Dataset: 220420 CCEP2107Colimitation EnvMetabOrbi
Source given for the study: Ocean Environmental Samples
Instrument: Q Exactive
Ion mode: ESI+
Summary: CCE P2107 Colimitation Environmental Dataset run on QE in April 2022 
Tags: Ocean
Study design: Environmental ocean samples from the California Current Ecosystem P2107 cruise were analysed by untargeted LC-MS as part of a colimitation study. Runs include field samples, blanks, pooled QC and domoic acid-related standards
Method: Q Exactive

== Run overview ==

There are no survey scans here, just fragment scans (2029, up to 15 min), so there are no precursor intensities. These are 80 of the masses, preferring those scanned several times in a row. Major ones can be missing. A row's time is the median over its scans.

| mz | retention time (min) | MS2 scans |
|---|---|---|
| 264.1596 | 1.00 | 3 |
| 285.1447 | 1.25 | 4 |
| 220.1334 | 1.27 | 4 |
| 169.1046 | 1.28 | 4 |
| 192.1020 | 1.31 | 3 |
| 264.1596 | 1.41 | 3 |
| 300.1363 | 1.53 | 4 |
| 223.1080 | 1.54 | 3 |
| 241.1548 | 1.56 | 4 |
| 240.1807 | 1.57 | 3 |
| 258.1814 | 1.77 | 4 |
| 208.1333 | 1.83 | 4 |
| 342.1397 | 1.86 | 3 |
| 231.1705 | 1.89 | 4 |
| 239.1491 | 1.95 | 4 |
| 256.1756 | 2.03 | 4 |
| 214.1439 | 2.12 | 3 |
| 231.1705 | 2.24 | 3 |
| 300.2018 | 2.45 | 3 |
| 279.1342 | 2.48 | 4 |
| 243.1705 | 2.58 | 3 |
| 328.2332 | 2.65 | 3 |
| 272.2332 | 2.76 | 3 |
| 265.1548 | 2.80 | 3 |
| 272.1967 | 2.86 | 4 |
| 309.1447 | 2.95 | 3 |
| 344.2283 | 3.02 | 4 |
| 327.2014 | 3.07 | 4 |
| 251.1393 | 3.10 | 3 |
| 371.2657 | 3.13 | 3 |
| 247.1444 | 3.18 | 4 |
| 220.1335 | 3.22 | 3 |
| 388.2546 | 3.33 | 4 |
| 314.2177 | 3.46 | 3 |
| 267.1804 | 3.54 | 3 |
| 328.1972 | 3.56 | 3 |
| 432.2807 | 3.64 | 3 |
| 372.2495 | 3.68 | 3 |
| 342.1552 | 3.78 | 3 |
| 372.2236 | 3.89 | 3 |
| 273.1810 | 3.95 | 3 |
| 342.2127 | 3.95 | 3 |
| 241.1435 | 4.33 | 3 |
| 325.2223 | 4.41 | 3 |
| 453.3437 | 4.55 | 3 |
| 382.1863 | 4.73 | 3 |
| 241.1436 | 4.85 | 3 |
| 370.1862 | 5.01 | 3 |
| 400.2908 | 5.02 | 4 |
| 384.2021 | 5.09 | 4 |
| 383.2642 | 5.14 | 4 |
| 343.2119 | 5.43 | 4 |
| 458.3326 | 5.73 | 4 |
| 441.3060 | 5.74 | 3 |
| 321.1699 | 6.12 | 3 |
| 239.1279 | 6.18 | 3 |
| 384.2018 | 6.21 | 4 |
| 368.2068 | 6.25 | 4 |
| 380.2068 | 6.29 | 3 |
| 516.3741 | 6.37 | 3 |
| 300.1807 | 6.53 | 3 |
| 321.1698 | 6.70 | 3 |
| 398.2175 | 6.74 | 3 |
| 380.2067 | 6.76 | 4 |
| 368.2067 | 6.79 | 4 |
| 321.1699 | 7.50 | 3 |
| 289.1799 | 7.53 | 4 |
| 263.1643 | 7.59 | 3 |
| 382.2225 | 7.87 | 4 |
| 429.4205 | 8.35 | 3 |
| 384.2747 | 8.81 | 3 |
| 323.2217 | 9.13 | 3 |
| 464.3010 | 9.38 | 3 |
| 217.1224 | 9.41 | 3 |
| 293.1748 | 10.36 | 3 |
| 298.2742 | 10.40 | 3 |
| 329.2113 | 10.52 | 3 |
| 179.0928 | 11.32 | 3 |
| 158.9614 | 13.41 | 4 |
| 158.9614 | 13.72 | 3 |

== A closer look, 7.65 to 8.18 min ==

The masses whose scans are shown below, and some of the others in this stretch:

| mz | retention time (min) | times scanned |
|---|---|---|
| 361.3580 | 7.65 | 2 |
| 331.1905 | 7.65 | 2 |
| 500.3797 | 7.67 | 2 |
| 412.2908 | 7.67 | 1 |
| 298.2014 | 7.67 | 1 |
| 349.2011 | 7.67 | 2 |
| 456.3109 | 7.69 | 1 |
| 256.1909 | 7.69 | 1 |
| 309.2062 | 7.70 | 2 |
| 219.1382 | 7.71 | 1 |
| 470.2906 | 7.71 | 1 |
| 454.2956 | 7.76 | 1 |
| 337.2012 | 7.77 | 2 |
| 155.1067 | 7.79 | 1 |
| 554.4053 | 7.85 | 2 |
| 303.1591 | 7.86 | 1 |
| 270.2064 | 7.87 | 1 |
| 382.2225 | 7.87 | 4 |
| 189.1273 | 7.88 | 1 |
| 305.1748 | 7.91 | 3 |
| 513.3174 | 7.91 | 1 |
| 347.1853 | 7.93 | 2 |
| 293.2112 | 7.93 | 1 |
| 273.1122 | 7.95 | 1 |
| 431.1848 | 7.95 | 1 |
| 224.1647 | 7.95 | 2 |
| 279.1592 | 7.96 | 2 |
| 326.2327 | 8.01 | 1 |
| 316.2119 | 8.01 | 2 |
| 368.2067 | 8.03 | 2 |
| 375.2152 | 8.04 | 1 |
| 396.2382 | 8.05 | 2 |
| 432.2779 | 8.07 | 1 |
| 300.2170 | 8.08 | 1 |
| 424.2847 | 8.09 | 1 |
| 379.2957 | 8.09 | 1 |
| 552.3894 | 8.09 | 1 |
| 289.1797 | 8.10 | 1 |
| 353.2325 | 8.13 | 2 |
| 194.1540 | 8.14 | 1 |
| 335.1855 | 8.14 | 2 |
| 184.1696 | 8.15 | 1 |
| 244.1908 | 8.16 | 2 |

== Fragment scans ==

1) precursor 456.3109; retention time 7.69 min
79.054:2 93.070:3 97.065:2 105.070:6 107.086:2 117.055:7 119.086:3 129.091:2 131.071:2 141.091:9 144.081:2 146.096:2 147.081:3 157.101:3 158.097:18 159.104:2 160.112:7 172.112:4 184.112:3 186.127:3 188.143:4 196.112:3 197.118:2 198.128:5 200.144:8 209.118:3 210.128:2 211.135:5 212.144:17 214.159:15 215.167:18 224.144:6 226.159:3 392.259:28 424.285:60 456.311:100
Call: Composition C28H42NO4+; not identified further.
Fragment ions: 456.311 C28H42NO4+ (precursor); 424.285 C27H38NO3+ (CH4O lost); 392.259 C26H34NO2+; 226.159 C16H20N+; 224.144 C16H18N+; 215.167 C15H21N+•; 214.159 C15H20N+; 212.144 C15H18N+; 209.118 C12H17O3+; 200.144 C14H18N+; 198.128 C14H16N+; 196.112 C14H14N+; 188.143 C13H18N+; 186.127 C13H16N+; 184.112 C13H14N+; 172.112 C12H14N+; 160.112 C11H14N+; 158.097 C11H12N+; 157.101 C12H13+; 147.081 C10H11O+; 141.091 C8H13O2+; 129.091 C7H13O2+; 119.086 C9H11+; 117.055 C5H9O3+; 105.070 C8H9+; 93.070 C7H9+

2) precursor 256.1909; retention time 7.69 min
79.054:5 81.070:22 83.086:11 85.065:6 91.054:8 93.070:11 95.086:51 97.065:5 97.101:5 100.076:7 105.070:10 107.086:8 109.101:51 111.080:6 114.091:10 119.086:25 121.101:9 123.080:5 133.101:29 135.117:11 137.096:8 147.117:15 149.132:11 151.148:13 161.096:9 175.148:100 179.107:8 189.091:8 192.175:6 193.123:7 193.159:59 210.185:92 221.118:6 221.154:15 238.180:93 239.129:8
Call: Composition C14H26NO3+; not identified further.
Fragment ions: 238.180 C14H24NO2+ (H2O lost); 221.154 C14H21O2+ (H2O + NH3 lost); 210.185 C13H24NO+ (CH2O2 lost); 193.159 C13H21O+ (CH5NO2 lost); 193.123 C12H17O2+; 192.175 C13H22N+ (CH2O2 + H2O lost); 179.107 C11H15O2+; 175.148 C13H19+; 161.096 C11H13O+; 151.148 C11H19+ (C3H7NO3 lost); 149.132 C11H17+ (C3H9NO3 lost); 147.117 C11H15+; 137.096 C9H13O+ (C5H13NO2 lost); 135.117 C10H15+ (C4H11NO3 lost); 123.080 C8H11O+ (C6H15NO2 lost); 119.086 C9H11+; 114.091 C6H12NO+ (C8H14O2 lost); 111.080 C7H11O+ (C7H15NO2 lost); 109.101 C8H13+ (C6H13NO3 lost); 107.086 C8H11+ (C6H15NO3 lost); 105.070 C8H9+; 100.076 C5H10NO+ (C9H16O2 lost); 97.101 C7H13+ (C7H13NO3 lost); 97.065 C6H9O+ (C8H17NO2 lost); 95.086 C7H11+ (C7H15NO3 lost); 93.070 C7H9+ (C7H17NO3 lost); 91.054 C7H7+; 85.065 C5H9O+ (C9H17NO2 lost); 83.086 C6H11+ (C8H15NO3 lost); 81.070 C6H9+ (C8H17NO3 lost); 79.054 C6H7+ (C8H19NO3 lost)

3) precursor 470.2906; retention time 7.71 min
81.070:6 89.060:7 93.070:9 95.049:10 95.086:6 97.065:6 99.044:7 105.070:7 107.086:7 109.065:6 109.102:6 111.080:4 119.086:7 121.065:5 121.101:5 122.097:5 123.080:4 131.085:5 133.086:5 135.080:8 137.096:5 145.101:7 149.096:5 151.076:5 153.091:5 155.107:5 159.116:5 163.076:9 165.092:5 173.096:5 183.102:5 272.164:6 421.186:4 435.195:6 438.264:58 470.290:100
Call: Best ion formula, uncertain: C28H40NO5+.
Fragment ions: 470.290 C28H40NO5+ (precursor); 438.264 C27H36NO4+ (CH4O lost); 272.164 C17H22NO2+ (C11H18O3 lost); 183.102 C10H15O3+; 173.096 C12H13O+; 165.092 C10H13O2+; 163.076 C10H11O2+; 159.116 C12H15+; 155.107 C9H15O2+; 153.091 C9H13O2+; 151.076 C9H11O2+; 149.096 C10H13O+; 137.096 C9H13O+; 135.080 C9H11O+; 131.085 C10H11+; 123.080 C8H11O+; 122.097 C8H12N+; 121.065 C8H9O+; 119.086 C9H11+; 111.080 C7H11O+; 109.102 C8H13+; 109.065 C7H9O+; 107.086 C8H11+; 105.070 C8H9+; 99.044 C5H7O2+; 97.065 C6H9O+; 95.086 C7H11+; 95.049 C6H7O+; 93.070 C7H9+; 81.070 C6H9+

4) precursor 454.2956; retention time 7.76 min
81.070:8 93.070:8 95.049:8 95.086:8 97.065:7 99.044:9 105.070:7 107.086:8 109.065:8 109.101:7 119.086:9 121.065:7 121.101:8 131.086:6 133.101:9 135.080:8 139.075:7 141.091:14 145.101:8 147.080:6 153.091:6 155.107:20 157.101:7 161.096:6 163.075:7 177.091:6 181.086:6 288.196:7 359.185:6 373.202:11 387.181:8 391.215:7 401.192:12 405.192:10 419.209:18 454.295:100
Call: Best ion formula, uncertain: C28H40NO4+.
Fragment ions: 454.295 C28H40NO4+ (precursor); 288.196 C18H26NO2+ (C10H14O2 lost); 181.086 C10H13O3+; 177.091 C11H13O2+; 163.075 C10H11O2+; 161.096 C11H13O+; 157.101 C12H13+; 155.107 C9H15O2+; 153.091 C9H13O2+; 147.080 C10H11O+; 141.091 C8H13O2+; 139.075 C8H11O2+; 135.080 C9H11O+; 131.086 C10H11+; 121.065 C8H9O+; 119.086 C9H11+; 109.101 C8H13+; 109.065 C7H9O+; 107.086 C8H11+; 105.070 C8H9+; 99.044 C5H7O2+; 97.065 C6H9O+; 95.086 C7H11+; 95.049 C6H7O+; 93.070 C7H9+; 81.070 C6H9+

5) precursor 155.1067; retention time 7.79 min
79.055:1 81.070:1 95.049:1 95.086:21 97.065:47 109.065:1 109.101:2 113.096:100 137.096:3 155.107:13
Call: Composition C9H15O2+; not identified further.
Fragment ions: 155.107 C9H15O2+ (precursor); 113.096 C7H13O+ (C2H2O lost); 97.065 C6H9O+ (C3H6O lost); 95.086 C7H11+ (C2H4O2 lost)

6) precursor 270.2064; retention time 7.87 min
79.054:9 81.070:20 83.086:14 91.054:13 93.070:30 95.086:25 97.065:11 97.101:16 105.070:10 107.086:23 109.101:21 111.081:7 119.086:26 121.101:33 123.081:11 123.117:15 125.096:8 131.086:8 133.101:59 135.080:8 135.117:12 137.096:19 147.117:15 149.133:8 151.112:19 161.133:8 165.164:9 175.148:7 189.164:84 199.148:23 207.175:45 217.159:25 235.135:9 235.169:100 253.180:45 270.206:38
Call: Ion C15H28NO3+, likely [M+NH4]+ of C15H24O3; structure open.
Fragment ions: 270.206 C15H28NO3+ (precursor); 253.180 C15H25O3+ (NH3 lost); 235.169 C15H23O2+ (H2O + NH3 lost); 217.159 C15H21O+ (2 H2O + NH3 lost); 207.175 C14H23O+ (CH5NO2 lost); 199.148 C15H19+; 189.164 C14H21+; 175.148 C13H19+; 165.164 C12H21+ (C3H7NO3 lost); 161.133 C12H17+; 151.112 C10H15O+ (C5H13NO2 lost); 149.133 C11H17+ (C4H11NO3 lost); 147.117 C11H15+; 137.096 C9H13O+ (C6H15NO2 lost); 135.117 C10H15+ (C5H13NO3 lost); 135.080 C9H11O+; 131.086 C10H11+; 125.096 C8H13O+ (C7H15NO2 lost); 123.117 C9H15+ (C6H13NO3 lost); 123.081 C8H11O+ (C7H17NO2 lost); 119.086 C9H11+; 111.081 C7H11O+ (C8H17NO2 lost); 109.101 C8H13+ (C7H15NO3 lost); 107.086 C8H11+ (C7H17NO3 lost); 105.070 C8H9+; 97.101 C7H13+ (C8H15NO3 lost); 97.065 C6H9O+ (C9H19NO2 lost); 95.086 C7H11+ (C8H17NO3 lost); 93.070 C7H9+ (C8H19NO3 lost); 91.054 C7H7+; 83.086 C6H11+ (C9H17NO3 lost); 81.070 C6H9+ (C9H19NO3 lost); 79.054 C6H7+ (C9H21NO3 lost)

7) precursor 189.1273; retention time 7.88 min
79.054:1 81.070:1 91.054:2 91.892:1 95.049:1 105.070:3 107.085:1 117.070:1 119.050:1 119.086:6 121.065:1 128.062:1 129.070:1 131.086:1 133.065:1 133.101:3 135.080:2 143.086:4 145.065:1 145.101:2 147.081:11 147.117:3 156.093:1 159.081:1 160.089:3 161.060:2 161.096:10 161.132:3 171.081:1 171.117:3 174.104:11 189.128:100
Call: Composition C13H17O+; not identified further.
Fragment ions: 189.128 C13H17O+ (precursor); 174.104 C12H14O+•; 171.117 C13H15+ (H2O lost); 161.132 C12H17+ (CO lost); 161.096 C11H13O+ (C2H4 lost); 160.089 C11H12O+•; 159.081 C11H11O+ (C2H6 lost); 156.093 C12H12+•; 147.117 C11H15+ (C2H2O lost); 147.081 C10H11O+ (C3H6 lost); 145.065 C10H9O+ (C3H8 lost); 143.086 C11H11+ (C2H6O lost); 135.080 C9H11O+ (C4H6 lost); 133.065 C9H9O+ (C4H8 lost); 131.086 C10H11+ (C3H6O lost); 129.070 C10H9+ (C3H8O lost); 128.062 C10H8+•; 121.065 C8H9O+ (C5H8 lost); 119.086 C9H11+ (C4H6O lost); 119.050 C8H7O+ (C5H10 lost); 117.070 C9H9+ (C4H8O lost); 107.085 C8H11+ (C5H6O lost); 105.070 C8H9+ (C5H8O lost); 95.049 C6H7O+ (C7H10 lost); 91.054 C7H7+ (C6H10O lost); 81.070 C6H9+ (C7H8O lost); 79.054 C6H7+ (C7H10O lost)

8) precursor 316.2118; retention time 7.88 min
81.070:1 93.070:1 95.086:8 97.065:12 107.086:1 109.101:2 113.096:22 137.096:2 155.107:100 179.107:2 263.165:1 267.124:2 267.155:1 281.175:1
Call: Ion C16H30NO5+, likely [M+NH4]+ of C16H26O5; structure open.
Fragment ions: 155.107 C9H15O2+ (C7H15NO3 lost); 113.096 C7H13O+; 97.065 C6H9O+; 95.086 C7H11+

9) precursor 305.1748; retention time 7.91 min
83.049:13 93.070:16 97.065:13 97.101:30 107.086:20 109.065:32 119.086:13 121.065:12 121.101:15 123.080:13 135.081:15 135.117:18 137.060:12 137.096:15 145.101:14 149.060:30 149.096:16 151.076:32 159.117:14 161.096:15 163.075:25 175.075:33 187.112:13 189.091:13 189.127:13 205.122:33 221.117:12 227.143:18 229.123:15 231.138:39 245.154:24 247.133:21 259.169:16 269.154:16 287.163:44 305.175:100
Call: Composition C18H25O4+; not identified further.
Fragment ions: 305.175 C18H25O4+ (precursor); 269.154 C18H21O2+ (2 H2O lost); 259.169 C17H23O2+ (CH2O2 lost); 247.133 C15H19O3+ (C3H6O lost); 245.154 C16H21O2+ (C2H4O2 lost); 231.138 C15H19O2+ (C3H6O2 lost); 229.123 C15H17O2+ (C3H8O2 lost); 227.143 C16H19O+ (C2H6O3 lost); 221.117 C13H17O3+ (C5H8O lost); 205.122 C13H17O2+ (C5H8O2 lost); 189.127 C13H17O+ (C5H8O3 lost); 189.091 C12H13O2+ (C6H12O2 lost); 187.112 C13H15O+ (C5H10O3 lost); 175.075 C11H11O2+ (C7H14O2 lost); 163.075 C10H11O2+ (C8H14O2 lost); 161.096 C11H13O+ (C7H12O3 lost); 159.117 C12H15+ (C6H10O4 lost); 151.076 C9H11O2+ (C9H14O2 lost); 149.096 C10H13O+ (C8H12O3 lost); 149.060 C9H9O2+ (C9H16O2 lost); 137.096 C9H13O+ (C9H12O3 lost); 137.060 C8H9O2+ (C10H16O2 lost); 135.117 C10H15+ (C8H10O4 lost); 135.081 C9H11O+ (C9H14O3 lost); 123.080 C8H11O+ (C10H14O3 lost); 121.065 C8H9O+ (C10H16O3 lost); 119.086 C9H11+ (C9H14O4 lost); 109.065 C7H9O+ (C11H16O3 lost); 107.086 C8H11+ (C10H14O4 lost); 97.101 C7H13+; 97.065 C6H9O+; 93.070 C7H9+; 83.049 C5H7O+

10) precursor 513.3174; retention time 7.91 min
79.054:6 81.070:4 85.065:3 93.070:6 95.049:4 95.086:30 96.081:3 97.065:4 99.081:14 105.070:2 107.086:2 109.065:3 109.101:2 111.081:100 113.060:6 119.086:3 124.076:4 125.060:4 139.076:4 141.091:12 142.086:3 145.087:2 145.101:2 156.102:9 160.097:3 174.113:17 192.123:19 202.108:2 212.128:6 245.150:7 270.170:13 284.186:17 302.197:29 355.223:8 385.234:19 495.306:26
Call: Ion C26H45N2O8+, likely [M+H]+ of C26H44N2O8; structure open.
Fragment ions: 495.306 C26H43N2O7+ (H2O lost); 385.234 C19H33N2O6+ (C7H12O2 lost); 355.223 C18H31N2O5+ (C8H14O3 lost); 302.197 C15H28NO5+; 284.186 C15H26NO4+; 270.170 C14H24NO4+; 245.150 C11H21N2O4+; 212.128 C11H18NO3+; 192.123 C8H18NO4+; 174.113 C8H16NO3+; 156.102 C8H14NO2+; 141.091 C8H13O2+; 139.076 C8H11O2+; 125.060 C7H9O2+; 113.060 C6H9O2+; 111.081 C7H11O+; 99.081 C6H11O+; 95.086 C7H11+; 95.049 C6H7O+; 93.070 C7H9+; 81.070 C6H9+; 79.054 C6H7+

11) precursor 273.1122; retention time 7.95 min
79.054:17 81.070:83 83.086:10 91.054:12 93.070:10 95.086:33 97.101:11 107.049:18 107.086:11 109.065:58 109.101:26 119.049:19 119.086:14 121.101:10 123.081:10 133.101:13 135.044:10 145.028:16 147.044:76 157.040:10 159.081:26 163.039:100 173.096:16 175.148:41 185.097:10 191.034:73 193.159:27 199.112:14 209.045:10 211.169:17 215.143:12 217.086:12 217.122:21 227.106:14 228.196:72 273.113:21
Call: Composition C16H17O4+; not identified further.
Fragment ions: 273.113 C16H17O4+ (precursor); 227.106 C15H15O2+ (CH2O2 lost); 217.122 C14H17O2+ (C2O2 lost); 217.086 C13H13O3+ (C3H4O lost); 199.112 C14H15O+ (C2H2O3 lost); 191.034 C10H7O4+ (C6H10 lost); 185.097 C13H13O+ (C3H4O3 lost); 173.096 C12H13O+ (C4H4O3 lost); 163.039 C9H7O3+ (C7H10O lost); 159.081 C11H11O+ (C5H6O3 lost); 147.044 C9H7O2+ (C7H10O2 lost); 145.028 C9H5O2+ (C7H12O2 lost); 135.044 C8H7O2+ (C8H10O2 lost); 123.081 C8H11O+ (C8H6O3 lost); 119.086 C9H11+ (C7H6O4 lost); 119.049 C8H7O+ (C8H10O3 lost); 109.101 C8H13+ (C8H4O4 lost); 109.065 C7H9O+ (C9H8O3 lost); 107.086 C8H11+ (C8H6O4 lost); 107.049 C7H7O+ (C9H10O3 lost); 95.086 C7H11+ (C9H6O4 lost); 93.070 C7H9+ (C9H8O4 lost); 91.054 C7H7+ (C9H10O4 lost); 83.086 C6H11+ (C10H6O4 lost); 81.070 C6H9+ (C10H8O4 lost); 79.054 C6H7+ (C10H10O4 lost)

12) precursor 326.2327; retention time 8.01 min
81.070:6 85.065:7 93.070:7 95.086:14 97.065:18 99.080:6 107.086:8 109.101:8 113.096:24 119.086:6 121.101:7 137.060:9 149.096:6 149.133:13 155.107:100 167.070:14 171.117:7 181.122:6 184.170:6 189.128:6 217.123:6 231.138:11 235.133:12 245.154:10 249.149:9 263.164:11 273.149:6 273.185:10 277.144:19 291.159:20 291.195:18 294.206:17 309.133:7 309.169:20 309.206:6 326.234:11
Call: Composition C18H32NO4+; not identified further.
Fragment ions: 326.234 C18H32NO4+ (precursor); 309.206 C18H29O4+ (NH3 lost); 294.206 C17H28NO3+ (CH4O lost); 291.195 C18H27O3+ (H2O + NH3 lost); 273.185 C18H25O2+ (2 H2O + NH3 lost); 263.164 C16H23O3+; 249.149 C15H21O3+; 245.154 C16H21O2+; 231.138 C15H19O2+; 184.170 C11H22NO+ (C7H10O3 lost); 181.122 C11H17O2+ (C7H15NO2 lost); 171.117 C13H15+; 167.070 C9H11O3+ (C9H21NO lost); 155.107 C9H15O2+ (C9H17NO2 lost); 149.133 C11H17+ (C7H15NO4 lost); 149.096 C10H13O+ (C8H19NO3 lost); 137.060 C8H9O2+ (C10H23NO2 lost); 119.086 C9H11+; 113.096 C7H13O+; 109.101 C8H13+; 107.086 C8H11+; 99.080 C6H11O+; 97.065 C6H9O+; 95.086 C7H11+; 93.070 C7H9+; 85.065 C5H9O+; 81.070 C6H9+

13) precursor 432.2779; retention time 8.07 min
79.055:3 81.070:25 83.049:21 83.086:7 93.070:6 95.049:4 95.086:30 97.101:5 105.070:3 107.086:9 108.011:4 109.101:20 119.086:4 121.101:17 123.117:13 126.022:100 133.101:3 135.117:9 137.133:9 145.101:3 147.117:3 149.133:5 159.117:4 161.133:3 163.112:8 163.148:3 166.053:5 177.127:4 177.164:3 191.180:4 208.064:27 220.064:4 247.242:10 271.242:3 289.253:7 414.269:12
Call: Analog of FA 20:3 amide of taurine; mass difference +18.0106, +H2O. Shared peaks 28, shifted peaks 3. That gives C22H42NO5S+. Treat the relationship as a lead only.
Fragment ions: 414.269 C22H40NO4S+ (H2O lost); 289.253 C20H33O+; 271.242 C20H31+; 208.064 C7H14NO4S+; 191.180 C14H23+; 177.164 C13H21+; 177.127 C12H17O+; 163.148 C12H19+; 163.112 C11H15O+; 161.133 C12H17+; 159.117 C12H15+; 149.133 C11H17+; 147.117 C11H15+; 137.133 C10H17+; 135.117 C10H15+; 126.022 C2H8NO3S+; 123.117 C9H15+; 119.086 C9H11+; 109.101 C8H13+; 108.011 C2H6NO2S+; 107.086 C8H11+; 105.070 C8H9+; 95.086 C7H11+; 93.070 C7H9+; 81.070 C6H9+; 79.055 C6H7+

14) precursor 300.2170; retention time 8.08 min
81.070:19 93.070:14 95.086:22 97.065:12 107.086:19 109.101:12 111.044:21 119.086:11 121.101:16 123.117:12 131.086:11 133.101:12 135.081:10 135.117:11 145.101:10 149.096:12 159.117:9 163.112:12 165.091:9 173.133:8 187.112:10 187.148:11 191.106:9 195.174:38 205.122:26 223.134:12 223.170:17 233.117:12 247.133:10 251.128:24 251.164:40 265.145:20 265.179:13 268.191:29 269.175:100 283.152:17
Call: Composition C16H30NO4+; not identified further.
Fragment ions: 269.175 C15H25O4+ (CH5N lost); 268.191 C15H26NO3+ (CH4O lost); 251.164 C15H23O3+; 223.170 C14H23O2+ (C2H7NO2 lost); 223.134 C13H19O3+; 205.122 C13H17O2+; 195.174 C13H23O+ (C3H7NO3 lost); 187.148 C14H19+; 187.112 C13H15O+; 173.133 C13H17+; 165.091 C10H13O2+; 163.112 C11H15O+; 159.117 C12H15+; 149.096 C10H13O+; 135.117 C10H15+ (C6H15NO4 lost); 135.081 C9H11O+; 131.086 C10H11+; 123.117 C9H15+ (C7H15NO4 lost); 119.086 C9H11+; 111.044 C6H7O2+ (C10H23NO2 lost); 109.101 C8H13+ (C8H17NO4 lost); 107.086 C8H11+ (C8H19NO4 lost); 97.065 C6H9O+; 95.086 C7H11+; 93.070 C7H9+; 81.070 C6H9+

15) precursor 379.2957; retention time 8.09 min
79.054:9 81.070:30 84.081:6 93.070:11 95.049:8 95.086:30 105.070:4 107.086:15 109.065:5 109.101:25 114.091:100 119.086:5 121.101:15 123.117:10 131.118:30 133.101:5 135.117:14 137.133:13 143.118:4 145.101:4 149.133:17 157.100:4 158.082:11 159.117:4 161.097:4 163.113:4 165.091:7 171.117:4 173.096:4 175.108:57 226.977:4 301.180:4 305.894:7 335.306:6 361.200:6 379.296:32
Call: Ion C22H39N2O3+, likely [M+H]+ of C22H38N2O3; structure open.
Fragment ions: 379.296 C22H39N2O3+ (precursor); 335.306 C21H39N2O+ (CO2 lost); 175.108 C7H15N2O3+; 171.117 C13H15+; 165.091 C10H13O2+; 161.097 C11H13O+; 159.117 C12H15+; 158.082 C7H12NO3+; 149.133 C11H17+; 143.118 C7H15N2O+; 137.133 C10H17+; 135.117 C10H15+; 131.118 C6H15N2O+; 123.117 C9H15+; 119.086 C9H11+; 114.091 C6H12NO+; 109.101 C8H13+; 109.065 C7H9O+; 107.086 C8H11+; 105.070 C8H9+; 95.086 C7H11+; 95.049 C6H7O+; 93.070 C7H9+; 84.081 C5H10N+; 81.070 C6H9+; 79.054 C6H7+

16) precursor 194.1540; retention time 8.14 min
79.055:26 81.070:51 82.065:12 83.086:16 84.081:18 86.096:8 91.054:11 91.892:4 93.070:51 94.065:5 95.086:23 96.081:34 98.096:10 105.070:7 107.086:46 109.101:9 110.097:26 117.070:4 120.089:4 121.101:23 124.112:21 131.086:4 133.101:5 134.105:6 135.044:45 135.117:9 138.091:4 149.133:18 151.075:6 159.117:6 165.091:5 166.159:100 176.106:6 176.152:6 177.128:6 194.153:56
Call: Composition C12H20NO+; not identified further.
Fragment ions: 194.153 C12H20NO+ (precursor); 177.128 C12H17O+ (NH3 lost); 166.159 C11H20N+ (CO lost); 159.117 C12H15+ (H2O + NH3 lost); 149.133 C11H17+ (CH3NO lost); 138.091 C8H12NO+ (C4H8 lost); 135.117 C10H15+ (C2H5NO lost); 131.086 C10H11+; 124.112 C8H14N+ (C4H6O lost); 117.070 C9H9+; 110.097 C7H12N+ (C5H8O lost); 109.101 C8H13+ (C4H7NO lost); 107.086 C8H11+ (C4H9NO lost); 105.070 C8H9+ (C4H11NO lost); 98.096 C6H12N+ (C6H8O lost); 96.081 C6H10N+ (C6H10O lost); 95.086 C7H11+ (C5H9NO lost); 94.065 C6H8N+ (C6H12O lost); 93.070 C7H9+ (C5H11NO lost); 91.054 C7H7+ (C5H13NO lost); 86.096 C5H12N+ (C7H8O lost); 84.081 C5H10N+ (C7H10O lost); 83.086 C6H11+ (C6H9NO lost); 82.065 C5H8N+ (C7H12O lost); 81.070 C6H9+ (C6H11NO lost); 79.055 C6H7+ (C6H13NO lost)

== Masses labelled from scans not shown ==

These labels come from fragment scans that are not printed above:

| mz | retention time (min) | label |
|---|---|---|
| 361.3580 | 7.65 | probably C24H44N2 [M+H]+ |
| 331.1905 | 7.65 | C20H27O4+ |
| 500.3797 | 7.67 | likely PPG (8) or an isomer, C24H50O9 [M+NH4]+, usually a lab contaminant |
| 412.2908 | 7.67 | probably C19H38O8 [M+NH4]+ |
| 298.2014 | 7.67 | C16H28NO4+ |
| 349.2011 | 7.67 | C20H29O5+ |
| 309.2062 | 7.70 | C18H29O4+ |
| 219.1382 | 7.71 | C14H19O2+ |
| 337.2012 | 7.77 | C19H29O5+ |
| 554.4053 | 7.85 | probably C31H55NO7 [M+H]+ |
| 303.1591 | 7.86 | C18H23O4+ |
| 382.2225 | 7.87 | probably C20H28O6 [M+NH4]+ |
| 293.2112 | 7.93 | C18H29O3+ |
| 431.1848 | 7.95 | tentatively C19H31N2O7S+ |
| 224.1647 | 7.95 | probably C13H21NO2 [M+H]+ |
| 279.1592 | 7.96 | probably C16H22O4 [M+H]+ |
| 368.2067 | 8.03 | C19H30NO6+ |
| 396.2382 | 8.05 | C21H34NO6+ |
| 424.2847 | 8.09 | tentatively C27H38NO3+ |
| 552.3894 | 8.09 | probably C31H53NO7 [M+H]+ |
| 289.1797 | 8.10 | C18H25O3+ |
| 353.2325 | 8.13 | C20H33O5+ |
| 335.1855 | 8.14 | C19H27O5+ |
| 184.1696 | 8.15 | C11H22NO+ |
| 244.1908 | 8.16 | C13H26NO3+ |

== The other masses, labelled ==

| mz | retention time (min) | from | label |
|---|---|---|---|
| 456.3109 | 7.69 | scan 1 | C28H42NO4+ |
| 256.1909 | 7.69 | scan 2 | C14H26NO3+ |
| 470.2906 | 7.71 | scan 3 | tentatively C28H40NO5+ |
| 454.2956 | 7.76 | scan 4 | tentatively C28H40NO4+ |
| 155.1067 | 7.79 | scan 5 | C9H15O2+ |
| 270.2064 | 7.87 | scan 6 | probably C15H24O3 [M+NH4]+ |
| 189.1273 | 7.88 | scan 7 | C13H17O+ |
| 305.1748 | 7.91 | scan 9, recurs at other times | C18H25O4+ (perhaps background, or a peak's tail) |
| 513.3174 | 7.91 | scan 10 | probably C26H44N2O8 [M+H]+ |
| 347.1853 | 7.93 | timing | probably [M+H-H2O]+ of the molecule that gives 382.2225 (C20H28O6) |
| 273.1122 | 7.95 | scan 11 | C16H17O4+ |
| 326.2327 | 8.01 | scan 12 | C18H32NO4+ |
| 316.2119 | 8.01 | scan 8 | probably C16H26O5 [M+NH4]+ |
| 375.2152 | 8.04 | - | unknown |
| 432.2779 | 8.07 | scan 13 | C22H42NO5S+ |
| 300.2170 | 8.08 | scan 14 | C16H30NO4+ |
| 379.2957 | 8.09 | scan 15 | probably C22H38N2O3 [M+H]+ |
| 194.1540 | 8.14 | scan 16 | C12H20NO+ |

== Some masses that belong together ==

- At 7.87 min, 2 masses probably come from one molecule, C20H28O6: 382.2225 [M+NH4]+ and 347.1853 [M+H-H2O]+.